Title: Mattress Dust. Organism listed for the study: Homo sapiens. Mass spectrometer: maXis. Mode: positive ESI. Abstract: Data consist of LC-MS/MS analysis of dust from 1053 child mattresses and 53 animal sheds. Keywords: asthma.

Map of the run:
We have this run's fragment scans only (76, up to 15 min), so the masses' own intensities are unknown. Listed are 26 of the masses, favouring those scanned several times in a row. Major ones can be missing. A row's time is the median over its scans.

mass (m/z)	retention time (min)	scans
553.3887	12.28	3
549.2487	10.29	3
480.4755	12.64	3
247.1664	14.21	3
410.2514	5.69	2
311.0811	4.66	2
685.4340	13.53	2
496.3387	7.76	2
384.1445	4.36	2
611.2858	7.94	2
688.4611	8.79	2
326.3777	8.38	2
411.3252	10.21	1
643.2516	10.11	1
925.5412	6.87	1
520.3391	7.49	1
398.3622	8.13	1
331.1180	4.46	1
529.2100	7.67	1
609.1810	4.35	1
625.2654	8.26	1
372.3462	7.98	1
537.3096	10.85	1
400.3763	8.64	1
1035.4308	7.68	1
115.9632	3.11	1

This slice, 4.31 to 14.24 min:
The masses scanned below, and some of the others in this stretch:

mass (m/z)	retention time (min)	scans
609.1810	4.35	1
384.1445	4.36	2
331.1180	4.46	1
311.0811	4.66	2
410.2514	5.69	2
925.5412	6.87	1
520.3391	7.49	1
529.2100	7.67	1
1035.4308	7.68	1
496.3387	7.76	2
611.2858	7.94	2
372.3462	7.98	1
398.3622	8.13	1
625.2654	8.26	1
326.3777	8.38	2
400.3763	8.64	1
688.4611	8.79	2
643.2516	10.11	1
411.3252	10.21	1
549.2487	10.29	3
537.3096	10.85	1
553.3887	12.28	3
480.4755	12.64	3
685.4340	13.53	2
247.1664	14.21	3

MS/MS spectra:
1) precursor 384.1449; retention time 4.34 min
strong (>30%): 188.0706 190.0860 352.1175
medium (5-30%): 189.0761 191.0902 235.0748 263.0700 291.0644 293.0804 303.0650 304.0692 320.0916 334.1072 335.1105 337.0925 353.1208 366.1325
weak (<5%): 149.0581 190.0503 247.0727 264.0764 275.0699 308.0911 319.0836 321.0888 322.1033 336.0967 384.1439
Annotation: C21H21NO6, seen as [M+H]+. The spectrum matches Rhoeadine, COC1OC2c3cc4c(cc3CCN(C)C2c2ccc3c(c21)OCO3)OCO4 (MSI level 2).
Fragment ions:
  m/z 149.0581 C9H9O2+
  m/z 188.0706 C11H10NO2+
  m/z 190.0503 C10H8NO3+
  m/z 190.0860 C11H12NO2+
  m/z 235.0748 C16H11O2+
  m/z 247.0727 C17H11O2+
  m/z 263.0700 C17H11O3+
  m/z 275.0699 C18H11O3+
  m/z 291.0644 C18H11O4+
  m/z 293.0804 C18H13O4+
  m/z 303.0650 C19H11O4+
  m/z 308.0911 C18H14NO4+
  m/z 320.0916 C19H14NO4+
  m/z 334.1072 C20H16NO4+
  m/z 352.1175 C20H18NO5+
  m/z 384.1439 C21H22NO6+ (precursor)

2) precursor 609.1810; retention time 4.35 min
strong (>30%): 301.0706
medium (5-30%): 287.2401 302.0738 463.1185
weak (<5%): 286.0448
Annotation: The ion is C28H33O15+. (p = 1.00).
Fragment ions:
  m/z 301.0706 C16H13O6+
  m/z 463.1185 C22H23O11+

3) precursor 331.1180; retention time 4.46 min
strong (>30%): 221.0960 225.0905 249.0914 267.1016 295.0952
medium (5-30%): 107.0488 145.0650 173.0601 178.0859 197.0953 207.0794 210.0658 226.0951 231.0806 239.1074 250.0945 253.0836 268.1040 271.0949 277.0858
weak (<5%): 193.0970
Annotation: C18H19O6+; most likely C18H18O6 as [M+H]+. No structure assigned. (p = 0.99).
Fragment ions:
  m/z 107.0488 C7H7O+
  m/z 145.0650 C10H9O+
  m/z 173.0601 C11H9O2+
  m/z 197.0953 C14H13O+
  m/z 207.0794 C15H11O+
  m/z 221.0960 C16H13O+
  m/z 225.0905 C15H13O2+
  m/z 231.0806 C17H11O+
  m/z 239.1074 C16H15O2+
  m/z 249.0914 C17H13O2+
  m/z 253.0836 C16H13O3+
  m/z 267.1016 C17H15O3+
  m/z 271.0949 C16H15O4+
  m/z 277.0858 C18H13O3+
  m/z 295.0952 C18H15O4+

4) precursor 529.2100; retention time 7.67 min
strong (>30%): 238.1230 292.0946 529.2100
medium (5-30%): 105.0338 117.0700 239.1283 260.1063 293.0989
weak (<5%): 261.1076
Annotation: Formula C32H30N2O4, ion [M+Na]+. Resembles Asperphenamate (c1(CC(COC(=O)C(Cc2ccccc2)NC(=O)c2ccccc2)NC(=O)c2ccccc2)ccccc1) but not peak for peak; possibly an isomer.
Fragment ions:
  m/z 105.0338 C7H5O+
  m/z 117.0700 C9H9+
  m/z 238.1230 C16H16NO+
  m/z 529.2100 C32H30N2NaO4+ (precursor)

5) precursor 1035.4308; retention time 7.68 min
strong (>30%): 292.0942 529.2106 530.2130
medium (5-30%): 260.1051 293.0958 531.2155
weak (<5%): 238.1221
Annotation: Elutes with scan 4, and the two masses fit one molecule, C32H30N2O4, as [M+Na]+ there and [2M+Na]+ here. The ion is then C64H60N4NaO8+.

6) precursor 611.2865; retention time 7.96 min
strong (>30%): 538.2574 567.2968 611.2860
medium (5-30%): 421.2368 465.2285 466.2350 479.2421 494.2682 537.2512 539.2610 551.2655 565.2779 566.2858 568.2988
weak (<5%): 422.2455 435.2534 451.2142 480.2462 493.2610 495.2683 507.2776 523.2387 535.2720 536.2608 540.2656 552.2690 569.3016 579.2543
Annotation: C35H39N4O6+; most likely C35H38N4O6 as [M+H]+. No structure assigned. (p = 0.96). Class: Tetrapyrroles and derivatives.
Fragment ions:
  m/z 435.2534 C29H31N4+
  m/z 465.2285 C29H29N4O2+
  m/z 523.2387 C31H31N4O4+
  m/z 535.2720 C33H35N4O3+
  m/z 537.2512 C32H33N4O4+
  m/z 538.2574 C34H36NO5+
  m/z 551.2655 C33H35N4O4+
  m/z 565.2779 C34H37N4O4+
  m/z 567.2968 C34H39N4O4+
  m/z 579.2543 C34H35N4O5+
  m/z 611.2860 C35H39N4O6+ (precursor)

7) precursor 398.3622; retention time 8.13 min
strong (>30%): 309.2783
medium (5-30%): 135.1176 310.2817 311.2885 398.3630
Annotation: Tentatively CCCCCCCCC=CCCCCCCCC(=O)OCC[N+](C)(C)CCO or a related isomer (C24H48NO3, [M]+). (p = 0.58). Class: Fatty Acyls.
Fragment ions:
  m/z 135.1176 C10H15+
  m/z 309.2783 C20H37O2+
  m/z 398.3630 C24H48NO3+ (precursor)

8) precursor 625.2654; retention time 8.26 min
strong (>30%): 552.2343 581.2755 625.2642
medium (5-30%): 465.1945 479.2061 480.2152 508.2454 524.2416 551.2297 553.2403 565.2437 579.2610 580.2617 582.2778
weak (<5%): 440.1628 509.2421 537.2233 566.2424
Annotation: C35H37N4O7+; most likely C35H36N4O7 as [M+H]+. No structure assigned. (p = 0.86). Class: Tetrapyrroles and derivatives.
Fragment ions:
  m/z 440.1628 C26H22N3O4+
  m/z 551.2297 C32H31N4O5+
  m/z 552.2343 C34H34NO6+
  m/z 565.2437 C33H33N4O5+
  m/z 579.2610 C34H35N4O5+
  m/z 581.2755 C34H37N4O5+
  m/z 625.2642 C35H37N4O7+ (precursor)

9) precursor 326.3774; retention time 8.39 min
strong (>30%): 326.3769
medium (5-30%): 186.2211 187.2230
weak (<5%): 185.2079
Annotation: Tentatively Didecyl-dimethylammonium, CCCCCCCCCC[N+](C)(C)CCCCCCCCCC or a related isomer (C22H48N, [M]+). (p = 0.68).
Fragment ions:
  m/z 186.2211 C12H28N+
  m/z 326.3769 C22H48N+ (precursor)

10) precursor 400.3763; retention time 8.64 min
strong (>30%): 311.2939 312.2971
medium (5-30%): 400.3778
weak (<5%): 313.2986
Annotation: Tentatively 2-hydroxyethyl-dimethyl-(2-octadecanoyloxyethyl)azanium, CCCCCCCCCCCCCCCCCC(=O)OCC[N+](C)(C)CCO or a related isomer (C24H50NO3, [M]+). (p = 0.59).
Fragment ions:
  m/z 311.2939 C20H39O2+
  m/z 400.3778 C24H50NO3+ (precursor)

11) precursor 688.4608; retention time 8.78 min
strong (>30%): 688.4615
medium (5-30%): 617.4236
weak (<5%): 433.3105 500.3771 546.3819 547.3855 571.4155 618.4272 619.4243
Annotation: C35H63N5NaO7+; most likely C35H63N5O7 as [M+Na]+. No structure assigned. (p = 0.93).
Candidates for C35H63N5O7 [M+Na]+, with the chance of each:
  CCCCCCCC(C)CC(C)C1OC(=O)C(C)NC(=O)C(C)NC(=O)C(CC(C)C)NC(=O)C(C(C)C)NC(=O)CNC(=O)C1C (in silico): 0.14
  CC(C)CCCCC(C)(C)CCCC1CC(=O)NCC(=O)NC(C(C)C)C(=O)NC(CC(C)C)C(=O)NC(C)C(=O)NC(C)C(=O)O1: 0.08
  other: 0.78

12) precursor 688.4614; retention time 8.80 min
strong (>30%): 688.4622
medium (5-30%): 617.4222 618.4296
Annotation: C35H63N5NaO7+; most likely C35H63N5O7 as [M+Na]+. No structure assigned. (p = 0.87). Class: Peptidomimetics. A better scan would help confirm this.
Candidates for C35H63N5O7 [M+Na]+, with the chance of each:
  CCCCCCCC(C)CC(C)C1OC(=O)C(C)NC(=O)C(C)NC(=O)C(CC(C)C)NC(=O)C(C(C)C)NC(=O)CNC(=O)C1C (in silico): 0.11
  CC(C)CCCCC(C)(C)CCCC1CC(=O)NCC(=O)NC(C(C)C)C(=O)NC(CC(C)C)C(=O)NC(C)C(=O)NC(C)C(=O)O1: 0.06
  other: 0.83

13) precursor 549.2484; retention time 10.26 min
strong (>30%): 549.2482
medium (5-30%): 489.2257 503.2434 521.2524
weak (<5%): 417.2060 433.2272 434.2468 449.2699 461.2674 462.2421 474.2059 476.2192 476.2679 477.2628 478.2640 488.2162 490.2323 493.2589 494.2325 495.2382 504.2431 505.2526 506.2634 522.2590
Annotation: Mass differences fit CO to 521.2524, CH2O2 to 503.2434, C2H4O2 to 489.2257. Ranked ion formulas (unconfirmed): C24H41N2O10S+ 0.10. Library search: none.

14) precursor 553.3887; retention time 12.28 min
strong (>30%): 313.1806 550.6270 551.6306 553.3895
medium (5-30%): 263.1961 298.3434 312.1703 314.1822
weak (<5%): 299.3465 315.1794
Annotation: Best ion formula, uncertain: C30H58NaO5S+.

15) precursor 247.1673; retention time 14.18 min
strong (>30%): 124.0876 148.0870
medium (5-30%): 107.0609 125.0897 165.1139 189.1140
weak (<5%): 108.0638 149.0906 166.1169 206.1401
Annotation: Best ion formula, uncertain: C12H19N6+. (p = 0.74).
Fragment ions:
  m/z 107.0609 C6H7N2+
  m/z 124.0876 C6H10N3+
  m/z 148.0870 C8H10N3+
  m/z 165.1139 C8H13N4+
  m/z 189.1140 C10H13N4+

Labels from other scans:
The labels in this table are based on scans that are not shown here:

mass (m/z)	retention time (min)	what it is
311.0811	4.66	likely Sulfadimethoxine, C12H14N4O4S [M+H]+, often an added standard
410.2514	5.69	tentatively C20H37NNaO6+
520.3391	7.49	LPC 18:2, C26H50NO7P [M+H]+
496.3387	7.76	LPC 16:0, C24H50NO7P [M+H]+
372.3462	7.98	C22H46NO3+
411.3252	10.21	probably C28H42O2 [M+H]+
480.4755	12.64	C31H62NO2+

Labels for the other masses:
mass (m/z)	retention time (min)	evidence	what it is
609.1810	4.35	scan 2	C28H33O15+
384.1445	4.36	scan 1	putatively Rhoeadine, C21H21NO6 [M+H]+
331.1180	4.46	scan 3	probably C18H18O6 [M+H]+
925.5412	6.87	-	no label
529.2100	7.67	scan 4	tentatively Asperphenamate or an isomer, C32H30N2O4 [M+Na]+
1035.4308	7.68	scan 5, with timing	probably [2M+Na]+ of the molecule that gives 529.2100 (tentatively Asperphenamate or an isomer)
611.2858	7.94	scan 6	probably C35H38N4O6 [M+H]+
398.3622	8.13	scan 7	tentatively CCCCCCCCC=CCCCCCCCC(=O)OCC[N+](C)(C)CCO or an isomer, C24H48NO3 [M]+, usually a lab contaminant
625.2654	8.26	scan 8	probably C35H36N4O7 [M+H]+
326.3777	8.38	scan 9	tentatively Didecyl-dimethylammonium or an isomer, C22H48N [M]+, usually a lab contaminant
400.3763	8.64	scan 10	tentatively 2-hydroxyethyl-dimethyl-(2-octadecanoyloxyethyl)azanium or an isomer, C24H50NO3 [M]+, usually a lab contaminant
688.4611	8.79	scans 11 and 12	probably C35H63N5O7 [M+Na]+
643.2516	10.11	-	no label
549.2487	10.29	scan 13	no label
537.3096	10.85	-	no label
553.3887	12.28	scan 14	tentatively C30H58NaO5S+
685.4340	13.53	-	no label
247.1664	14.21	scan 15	tentatively C12H19N6+

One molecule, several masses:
- At 7.67 min, 2 masses probably come from one molecule, tentatively Asperphenamate or an isomer (C32H30N2O4): 529.2100 [M+Na]+ and 1035.4308 [2M+Na]+.